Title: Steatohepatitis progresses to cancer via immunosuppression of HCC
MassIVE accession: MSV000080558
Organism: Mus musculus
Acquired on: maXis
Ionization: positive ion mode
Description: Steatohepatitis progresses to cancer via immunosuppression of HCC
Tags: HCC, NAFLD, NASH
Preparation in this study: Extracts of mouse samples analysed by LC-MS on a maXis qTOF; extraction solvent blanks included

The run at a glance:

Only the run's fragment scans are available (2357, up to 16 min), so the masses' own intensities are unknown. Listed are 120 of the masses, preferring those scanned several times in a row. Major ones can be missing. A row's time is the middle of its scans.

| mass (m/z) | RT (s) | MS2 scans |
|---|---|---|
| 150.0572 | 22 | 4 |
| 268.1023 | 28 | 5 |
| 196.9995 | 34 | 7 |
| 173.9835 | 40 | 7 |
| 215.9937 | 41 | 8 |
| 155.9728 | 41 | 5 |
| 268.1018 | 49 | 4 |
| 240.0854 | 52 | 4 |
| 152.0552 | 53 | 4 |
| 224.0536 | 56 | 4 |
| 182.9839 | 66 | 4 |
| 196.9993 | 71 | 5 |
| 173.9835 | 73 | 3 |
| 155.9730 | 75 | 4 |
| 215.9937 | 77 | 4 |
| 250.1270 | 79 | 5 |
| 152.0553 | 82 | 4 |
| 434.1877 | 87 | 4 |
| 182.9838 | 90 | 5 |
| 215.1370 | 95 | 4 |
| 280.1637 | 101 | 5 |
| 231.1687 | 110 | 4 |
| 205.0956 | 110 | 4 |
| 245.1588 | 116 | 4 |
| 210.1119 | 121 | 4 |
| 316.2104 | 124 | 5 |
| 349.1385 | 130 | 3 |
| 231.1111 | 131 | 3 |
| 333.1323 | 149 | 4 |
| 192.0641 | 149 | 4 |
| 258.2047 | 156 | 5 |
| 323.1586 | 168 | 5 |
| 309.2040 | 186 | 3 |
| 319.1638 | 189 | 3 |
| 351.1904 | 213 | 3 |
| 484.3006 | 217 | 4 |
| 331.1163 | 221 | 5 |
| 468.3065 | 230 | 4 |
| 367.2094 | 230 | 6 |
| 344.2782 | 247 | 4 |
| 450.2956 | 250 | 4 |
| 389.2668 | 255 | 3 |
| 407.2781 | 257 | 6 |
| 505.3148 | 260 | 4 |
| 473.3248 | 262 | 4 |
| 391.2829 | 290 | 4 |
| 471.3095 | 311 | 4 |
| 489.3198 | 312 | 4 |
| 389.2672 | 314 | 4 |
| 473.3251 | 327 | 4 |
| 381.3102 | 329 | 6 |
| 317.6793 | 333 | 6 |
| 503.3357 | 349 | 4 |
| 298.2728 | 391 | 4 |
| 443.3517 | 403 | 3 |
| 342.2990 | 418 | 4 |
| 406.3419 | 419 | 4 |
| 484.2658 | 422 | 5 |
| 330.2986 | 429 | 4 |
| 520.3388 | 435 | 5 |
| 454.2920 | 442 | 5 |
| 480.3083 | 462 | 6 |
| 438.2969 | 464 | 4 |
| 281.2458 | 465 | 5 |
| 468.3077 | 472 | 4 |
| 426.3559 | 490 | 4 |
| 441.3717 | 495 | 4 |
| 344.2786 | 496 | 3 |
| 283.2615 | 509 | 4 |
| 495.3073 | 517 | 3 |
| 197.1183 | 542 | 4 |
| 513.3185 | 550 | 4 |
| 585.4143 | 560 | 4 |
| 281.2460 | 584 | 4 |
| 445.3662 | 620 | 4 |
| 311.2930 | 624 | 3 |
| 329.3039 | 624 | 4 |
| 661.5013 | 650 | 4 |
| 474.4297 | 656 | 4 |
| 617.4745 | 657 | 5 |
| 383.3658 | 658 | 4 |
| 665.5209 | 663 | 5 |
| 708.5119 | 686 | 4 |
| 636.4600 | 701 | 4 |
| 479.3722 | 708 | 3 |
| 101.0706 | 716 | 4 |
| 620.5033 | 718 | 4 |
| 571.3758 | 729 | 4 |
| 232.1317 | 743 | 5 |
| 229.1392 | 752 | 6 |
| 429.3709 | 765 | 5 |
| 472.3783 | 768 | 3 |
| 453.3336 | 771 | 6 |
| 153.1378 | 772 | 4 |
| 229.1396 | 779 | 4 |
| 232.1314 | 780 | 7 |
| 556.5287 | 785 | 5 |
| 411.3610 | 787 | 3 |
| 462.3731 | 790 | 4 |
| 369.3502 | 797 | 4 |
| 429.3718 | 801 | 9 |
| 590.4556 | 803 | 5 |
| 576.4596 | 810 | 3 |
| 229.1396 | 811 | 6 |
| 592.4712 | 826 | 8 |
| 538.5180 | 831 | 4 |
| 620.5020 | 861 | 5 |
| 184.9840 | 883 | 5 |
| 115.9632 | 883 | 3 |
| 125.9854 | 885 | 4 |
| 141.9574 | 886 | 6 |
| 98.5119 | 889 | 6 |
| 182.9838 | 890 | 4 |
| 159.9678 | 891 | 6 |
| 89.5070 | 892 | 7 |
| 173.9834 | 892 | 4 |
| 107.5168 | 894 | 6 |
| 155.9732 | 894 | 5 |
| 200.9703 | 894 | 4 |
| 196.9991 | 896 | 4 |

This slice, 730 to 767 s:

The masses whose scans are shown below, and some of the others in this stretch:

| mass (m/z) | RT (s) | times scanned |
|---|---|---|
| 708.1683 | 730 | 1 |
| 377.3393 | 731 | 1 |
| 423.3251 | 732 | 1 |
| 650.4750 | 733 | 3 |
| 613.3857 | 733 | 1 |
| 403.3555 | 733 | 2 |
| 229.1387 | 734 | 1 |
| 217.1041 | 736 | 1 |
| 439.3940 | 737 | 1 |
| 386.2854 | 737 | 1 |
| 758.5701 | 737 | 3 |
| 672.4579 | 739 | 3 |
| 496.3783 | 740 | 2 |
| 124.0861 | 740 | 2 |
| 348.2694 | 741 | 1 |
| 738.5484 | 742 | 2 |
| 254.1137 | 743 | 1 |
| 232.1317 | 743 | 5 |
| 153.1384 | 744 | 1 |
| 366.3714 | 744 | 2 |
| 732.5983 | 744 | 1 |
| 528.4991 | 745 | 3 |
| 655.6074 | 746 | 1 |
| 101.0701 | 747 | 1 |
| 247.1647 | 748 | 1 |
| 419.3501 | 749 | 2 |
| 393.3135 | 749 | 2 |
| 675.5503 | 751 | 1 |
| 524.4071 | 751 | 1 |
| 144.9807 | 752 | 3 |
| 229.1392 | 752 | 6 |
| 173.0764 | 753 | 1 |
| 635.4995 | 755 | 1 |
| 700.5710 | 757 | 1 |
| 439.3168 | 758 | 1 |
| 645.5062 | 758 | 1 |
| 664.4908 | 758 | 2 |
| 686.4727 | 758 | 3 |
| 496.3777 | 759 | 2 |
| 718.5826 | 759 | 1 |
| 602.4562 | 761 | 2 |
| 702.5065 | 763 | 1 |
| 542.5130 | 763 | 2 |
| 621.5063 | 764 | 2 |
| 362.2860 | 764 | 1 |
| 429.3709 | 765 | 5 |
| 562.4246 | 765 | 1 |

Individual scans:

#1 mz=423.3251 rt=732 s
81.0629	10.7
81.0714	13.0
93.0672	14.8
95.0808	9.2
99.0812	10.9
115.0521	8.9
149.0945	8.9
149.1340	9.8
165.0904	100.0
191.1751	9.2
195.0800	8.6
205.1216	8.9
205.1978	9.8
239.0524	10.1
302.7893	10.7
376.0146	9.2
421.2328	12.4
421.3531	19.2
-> Ion formula probably C29H43O2+.

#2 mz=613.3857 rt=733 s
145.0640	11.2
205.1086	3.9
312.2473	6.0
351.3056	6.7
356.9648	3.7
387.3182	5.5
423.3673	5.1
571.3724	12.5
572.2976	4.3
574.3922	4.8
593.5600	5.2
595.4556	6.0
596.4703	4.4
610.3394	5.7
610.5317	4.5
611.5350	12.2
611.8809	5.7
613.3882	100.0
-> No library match. No formula scored well. Precursor loses C2H2O to 571.3724.

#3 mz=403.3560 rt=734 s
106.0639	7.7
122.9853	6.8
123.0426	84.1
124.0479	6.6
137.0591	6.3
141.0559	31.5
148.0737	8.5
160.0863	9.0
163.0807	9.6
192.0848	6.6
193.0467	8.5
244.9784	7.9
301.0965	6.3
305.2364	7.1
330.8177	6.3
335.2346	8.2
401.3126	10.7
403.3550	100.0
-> Ion formula probably C27H47O2+. Estimated probability 0.59.
Fragment ions: 123.0426 C7H7O2+; 137.0591 C8H9O2+; 160.0863 C11H12O+•; 403.3550 C27H47O2+ (precursor)
Chance of each structure for C27H46O2 [M+H]+: icosyl benzoate, CCCCCCCCCCCCCCCCCCCCOC(=O)c1ccccc1 (20%); 2-octyldodecyl benzoate, CCCCCCCCCCC(CCCCCCCC)COC(=O)c1ccccc1 (5%); none of these (75%)

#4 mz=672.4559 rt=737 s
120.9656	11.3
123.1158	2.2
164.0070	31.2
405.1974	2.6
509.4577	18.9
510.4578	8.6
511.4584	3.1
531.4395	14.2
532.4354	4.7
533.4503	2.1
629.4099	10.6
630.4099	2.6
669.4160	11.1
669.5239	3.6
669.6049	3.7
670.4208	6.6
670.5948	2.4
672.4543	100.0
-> Ion C34H68NNaO8P+, likely [M+Na]+ of C34H68NO8P; structure open.

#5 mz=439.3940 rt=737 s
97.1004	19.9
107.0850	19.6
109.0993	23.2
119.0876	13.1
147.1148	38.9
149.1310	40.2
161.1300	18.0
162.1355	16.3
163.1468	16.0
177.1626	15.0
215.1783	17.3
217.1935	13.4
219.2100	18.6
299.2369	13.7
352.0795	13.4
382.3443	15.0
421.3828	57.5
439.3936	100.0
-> The ion is C31H51O+. This scan alone may not settle the call.

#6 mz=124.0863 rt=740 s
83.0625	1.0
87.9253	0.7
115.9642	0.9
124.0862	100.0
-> The ion is C6H10N3+. This scan alone may not settle the call.

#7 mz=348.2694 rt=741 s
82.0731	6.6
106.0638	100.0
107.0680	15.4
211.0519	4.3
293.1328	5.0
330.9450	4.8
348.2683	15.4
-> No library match. Ranked ion formulas (unconfirmed): C25H34N+, score 0.16. Fragments with one fitting formula: 106.0638 C7H8N+.

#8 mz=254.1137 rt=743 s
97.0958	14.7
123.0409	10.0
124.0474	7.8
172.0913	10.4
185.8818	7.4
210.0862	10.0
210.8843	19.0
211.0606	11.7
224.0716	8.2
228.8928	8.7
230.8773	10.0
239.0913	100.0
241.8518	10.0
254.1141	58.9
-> The ion is C14H17NNaO2+. Another ion of the same compound would help confirm this. Estimated probability 0.94.
Fragment ions: 123.0409 C5H8NaO2+; 239.0913 C13H14NNaO2+•; 254.1141 C14H17NNaO2+ (precursor)

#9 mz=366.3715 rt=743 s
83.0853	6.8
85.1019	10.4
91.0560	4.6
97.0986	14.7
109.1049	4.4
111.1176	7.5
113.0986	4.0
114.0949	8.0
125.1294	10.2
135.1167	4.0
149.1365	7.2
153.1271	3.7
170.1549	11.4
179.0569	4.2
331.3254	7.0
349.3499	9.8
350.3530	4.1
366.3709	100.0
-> Ion formula probably C24H48NO+.

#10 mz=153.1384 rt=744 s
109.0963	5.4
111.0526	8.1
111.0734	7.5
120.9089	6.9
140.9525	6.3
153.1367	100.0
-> Ion formula probably C9H17N2+. This scan alone may not settle the call.

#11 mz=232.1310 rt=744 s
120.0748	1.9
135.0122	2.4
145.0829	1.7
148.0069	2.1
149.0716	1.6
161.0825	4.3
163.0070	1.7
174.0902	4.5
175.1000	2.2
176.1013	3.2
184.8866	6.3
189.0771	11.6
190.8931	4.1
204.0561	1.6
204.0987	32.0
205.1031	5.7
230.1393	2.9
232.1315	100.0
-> The ion is C14H18NO2+. This scan alone may not settle the call.

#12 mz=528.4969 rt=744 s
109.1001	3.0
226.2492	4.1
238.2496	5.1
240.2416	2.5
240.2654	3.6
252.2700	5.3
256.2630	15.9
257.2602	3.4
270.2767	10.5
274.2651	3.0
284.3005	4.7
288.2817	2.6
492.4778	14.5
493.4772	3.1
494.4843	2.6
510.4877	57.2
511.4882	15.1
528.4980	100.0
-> Ion formula probably C32H66NO4+. This scan alone may not settle the call. Estimated probability 0.85.
Fragment ions: 109.1001 C8H13+; 256.2630 C16H34NO+; 270.2767 C17H36NO+; 510.4877 C32H64NO3+ (H2O lost); 528.4980 C32H66NO4+ (precursor)

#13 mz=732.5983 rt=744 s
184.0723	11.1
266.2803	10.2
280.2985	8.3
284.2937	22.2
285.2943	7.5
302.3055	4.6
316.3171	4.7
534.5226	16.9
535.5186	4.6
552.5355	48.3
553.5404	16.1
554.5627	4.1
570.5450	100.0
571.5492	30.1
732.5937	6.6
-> Ion C41H82NO9+, likely [M+H]+ of C41H81NO9; structure open. Estimated probability 0.97. Class: Sphingolipids.
Fragment ions: 280.2985 C19H38N+; 284.2937 C18H38NO+; 534.5226 C35H68NO2+; 535.5186 C39H67+; 554.5627 C39H72N+; 570.5450 C35H72NO4+; 732.5937 C41H82NO9+ (precursor)

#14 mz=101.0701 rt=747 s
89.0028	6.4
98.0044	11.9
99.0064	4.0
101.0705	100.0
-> Ion formula probably C4H9N2O+. This scan alone may not settle the call.

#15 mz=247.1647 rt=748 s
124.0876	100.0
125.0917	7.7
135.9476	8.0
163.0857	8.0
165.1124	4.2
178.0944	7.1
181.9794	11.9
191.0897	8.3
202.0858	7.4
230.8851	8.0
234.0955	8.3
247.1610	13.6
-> Ion formula probably C12H19N6+. This scan alone may not settle the call.

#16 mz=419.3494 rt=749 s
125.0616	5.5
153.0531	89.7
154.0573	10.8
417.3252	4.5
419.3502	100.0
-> Ion formula probably C27H47O3+. This scan alone may not settle the call. Estimated probability 0.72.
Fragment ions: 153.0531 C8H9O3+; 419.3502 C27H47O3+ (precursor)

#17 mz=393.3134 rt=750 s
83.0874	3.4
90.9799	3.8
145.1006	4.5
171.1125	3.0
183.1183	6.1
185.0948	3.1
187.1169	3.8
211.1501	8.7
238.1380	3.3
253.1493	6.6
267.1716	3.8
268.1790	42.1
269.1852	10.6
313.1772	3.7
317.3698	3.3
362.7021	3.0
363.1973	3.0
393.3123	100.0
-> Ion formula probably C28H41O+. This scan alone may not settle the call. Estimated probability 0.81.
Fragment ions: 145.1006 C11H13+; 185.0948 C13H13O+; 267.1716 C19H23O+; 268.1790 C19H24O+•; 393.3123 C28H41O+ (precursor)

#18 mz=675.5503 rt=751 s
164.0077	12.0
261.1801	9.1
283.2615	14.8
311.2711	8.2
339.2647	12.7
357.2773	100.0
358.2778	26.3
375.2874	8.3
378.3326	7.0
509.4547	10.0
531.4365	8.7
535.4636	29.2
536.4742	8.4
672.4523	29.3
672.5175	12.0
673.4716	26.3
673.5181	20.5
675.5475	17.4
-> Ion formula probably C42H75O6+. This scan alone may not settle the call.

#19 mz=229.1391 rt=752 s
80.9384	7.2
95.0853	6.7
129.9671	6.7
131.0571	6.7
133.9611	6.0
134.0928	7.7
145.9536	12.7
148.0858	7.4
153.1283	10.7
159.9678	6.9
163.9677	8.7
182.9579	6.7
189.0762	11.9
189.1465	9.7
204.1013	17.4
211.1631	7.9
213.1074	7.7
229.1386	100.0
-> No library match. No formula scored well.

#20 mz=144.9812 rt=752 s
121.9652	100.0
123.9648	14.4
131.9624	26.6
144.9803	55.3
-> Reads as inorganic or metal-containing ion. Estimated probability 0.80.

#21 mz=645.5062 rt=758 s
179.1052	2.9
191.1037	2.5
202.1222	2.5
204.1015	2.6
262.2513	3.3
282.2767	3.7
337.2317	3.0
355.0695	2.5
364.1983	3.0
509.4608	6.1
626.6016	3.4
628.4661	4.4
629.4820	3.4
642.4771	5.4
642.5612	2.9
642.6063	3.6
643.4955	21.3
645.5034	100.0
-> Ion formula probably C40H69O6+. This scan alone may not settle the call.

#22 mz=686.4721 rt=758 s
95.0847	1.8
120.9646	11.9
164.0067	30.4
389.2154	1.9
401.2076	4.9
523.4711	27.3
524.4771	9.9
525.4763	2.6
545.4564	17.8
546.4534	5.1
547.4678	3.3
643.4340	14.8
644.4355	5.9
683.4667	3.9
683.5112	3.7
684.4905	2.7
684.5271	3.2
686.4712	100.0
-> Ion C35H70NNaO8P+, likely [M+Na]+ of C35H70NO8P; structure open. Estimated probability 0.95.
Fragment ions: 95.0847 C7H11+; 164.0067 C2H8NNaO4P+; 523.4711 C33H63O4+; 547.4678 C33H64NaO4+; 686.4712 C35H70NNaO8P+ (precursor)

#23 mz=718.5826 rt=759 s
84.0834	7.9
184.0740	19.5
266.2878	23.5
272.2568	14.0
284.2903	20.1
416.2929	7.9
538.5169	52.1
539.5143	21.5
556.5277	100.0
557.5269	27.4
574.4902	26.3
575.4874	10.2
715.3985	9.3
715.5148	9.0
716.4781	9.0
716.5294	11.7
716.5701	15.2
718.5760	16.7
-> Probably HexCer 34:0;O3, C40H79NO9, as [M+H]+. Estimated probability 0.81.
Fragment ions: 272.2568 C16H34NO2+; 538.5169 C34H68NO3+; 539.5143 C38H67O+; 556.5277 C34H70NO4+; 557.5269 C38H69O2+; 574.4902 C37H66O4+•; 575.4874 C33H67O7+; 718.5760 C40H80NO9+ (precursor)

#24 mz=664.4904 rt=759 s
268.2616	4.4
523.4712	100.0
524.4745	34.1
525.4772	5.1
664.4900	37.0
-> Comes out with scan 22, and the two masses fit one molecule, C35H70NO8P, as [M+Na]+ there and [M+H]+ here. Fragments are those of a phosphatidylethanolamine. Mass fits PE 30:0, C35H70NO8P, as [M+H]+.
Fragment ions: 268.2616 C17H34NO+; 523.4712 C33H63O4+; 664.4900 C35H71NO8P+ (precursor)

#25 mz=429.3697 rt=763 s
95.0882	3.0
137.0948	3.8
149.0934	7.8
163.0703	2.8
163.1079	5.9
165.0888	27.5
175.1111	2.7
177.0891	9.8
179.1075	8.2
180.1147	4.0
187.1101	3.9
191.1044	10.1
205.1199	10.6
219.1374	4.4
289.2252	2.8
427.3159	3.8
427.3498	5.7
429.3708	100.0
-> The ion is C29H49O2+. This scan alone may not settle the call.

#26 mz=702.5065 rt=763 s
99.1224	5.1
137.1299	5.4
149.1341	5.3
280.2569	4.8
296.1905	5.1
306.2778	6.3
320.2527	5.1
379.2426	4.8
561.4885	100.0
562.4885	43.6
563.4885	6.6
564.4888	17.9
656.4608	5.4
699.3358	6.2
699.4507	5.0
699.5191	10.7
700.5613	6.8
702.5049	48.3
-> PE 33:2, C38H72NO8P, [M+H]+; phosphatidylethanolamine by its class-specific fragments.
Fragment ions: 306.2778 C20H36NO+; 656.4608 C36H67NO7P+ (C2H6O lost); 702.5049 C38H73NO8P+ (precursor)

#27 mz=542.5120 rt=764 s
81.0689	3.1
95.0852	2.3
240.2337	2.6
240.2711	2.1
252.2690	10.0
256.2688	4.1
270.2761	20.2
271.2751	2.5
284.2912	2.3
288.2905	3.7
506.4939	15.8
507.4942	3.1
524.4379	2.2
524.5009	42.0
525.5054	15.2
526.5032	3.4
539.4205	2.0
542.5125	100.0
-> Ion C33H68NO4+, likely [M+H]+ of C33H67NO4; structure open. Estimated probability 0.93. Class: Sphingolipids. This scan alone may not settle the call.
Fragment ions: 81.0689 C6H9+; 95.0852 C7H11+; 270.2761 C17H36NO+; 524.5009 C33H66NO3+ (H2O lost); 542.5125 C33H68NO4+ (precursor)

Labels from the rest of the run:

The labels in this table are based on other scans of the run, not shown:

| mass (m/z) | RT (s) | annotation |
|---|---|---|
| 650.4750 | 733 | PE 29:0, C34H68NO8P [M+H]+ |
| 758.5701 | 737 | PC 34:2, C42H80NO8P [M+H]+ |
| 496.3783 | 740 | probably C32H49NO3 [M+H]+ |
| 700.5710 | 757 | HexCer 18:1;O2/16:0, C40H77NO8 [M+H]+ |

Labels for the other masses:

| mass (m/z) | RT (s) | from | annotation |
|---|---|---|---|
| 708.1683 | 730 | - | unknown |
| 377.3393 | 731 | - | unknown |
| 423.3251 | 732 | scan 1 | tentatively C29H43O2+ |
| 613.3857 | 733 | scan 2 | unknown |
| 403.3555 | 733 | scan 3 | tentatively C27H47O2+ |
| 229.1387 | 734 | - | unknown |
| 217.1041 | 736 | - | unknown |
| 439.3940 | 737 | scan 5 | probably C31H51O+ |
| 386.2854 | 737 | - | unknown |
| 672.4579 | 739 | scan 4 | probably C34H68NO8P [M+Na]+ |
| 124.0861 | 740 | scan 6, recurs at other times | probably C6H10N3+ (perhaps background, or a peak's tail) |
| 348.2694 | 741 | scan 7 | unknown |
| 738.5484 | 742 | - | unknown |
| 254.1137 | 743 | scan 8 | probably C14H17NNaO2+ |
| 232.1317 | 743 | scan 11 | probably C14H18NO2+ |
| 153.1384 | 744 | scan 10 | tentatively C9H17N2+ |
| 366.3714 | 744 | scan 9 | tentatively C24H48NO+ |
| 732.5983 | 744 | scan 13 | probably C41H81NO9 [M+H]+ |
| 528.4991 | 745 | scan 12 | tentatively C32H66NO4+ |
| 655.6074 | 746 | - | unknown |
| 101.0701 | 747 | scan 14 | tentatively C4H9N2O+ |
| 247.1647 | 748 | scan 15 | tentatively C12H19N6+ |
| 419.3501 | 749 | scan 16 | tentatively C27H47O3+ |
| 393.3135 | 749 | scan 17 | tentatively C28H41O+ |
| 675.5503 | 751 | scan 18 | tentatively C42H75O6+ |
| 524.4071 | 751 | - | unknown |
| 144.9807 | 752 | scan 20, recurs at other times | probably an inorganic or metal-containing ion (perhaps background, or a peak's tail) |
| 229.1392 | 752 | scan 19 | unknown |
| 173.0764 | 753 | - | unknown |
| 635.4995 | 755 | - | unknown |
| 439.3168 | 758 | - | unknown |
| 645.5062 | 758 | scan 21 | tentatively C40H69O6+ |
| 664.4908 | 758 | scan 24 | PE 30:0, C35H70NO8P [M+H]+ |
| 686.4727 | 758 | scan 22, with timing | probably [M+Na]+ of the molecule that gives 664.4908 (PE 30:0) |
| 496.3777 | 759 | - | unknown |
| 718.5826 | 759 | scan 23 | likely HexCer 34:0;O3, C40H79NO9 [M+H]+ |
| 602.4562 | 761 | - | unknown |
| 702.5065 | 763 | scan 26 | PE 33:2, C38H72NO8P [M+H]+ |
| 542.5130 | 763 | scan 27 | probably C33H67NO4 [M+H]+ |
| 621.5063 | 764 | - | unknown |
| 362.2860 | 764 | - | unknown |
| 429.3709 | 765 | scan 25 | probably C29H49O2+ |
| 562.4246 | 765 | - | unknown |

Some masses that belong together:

- At 758 s, 2 masses probably come from one molecule, PE 30:0 (C35H70NO8P): 664.4908 [M+H]+ and 686.4727 [M+Na]+.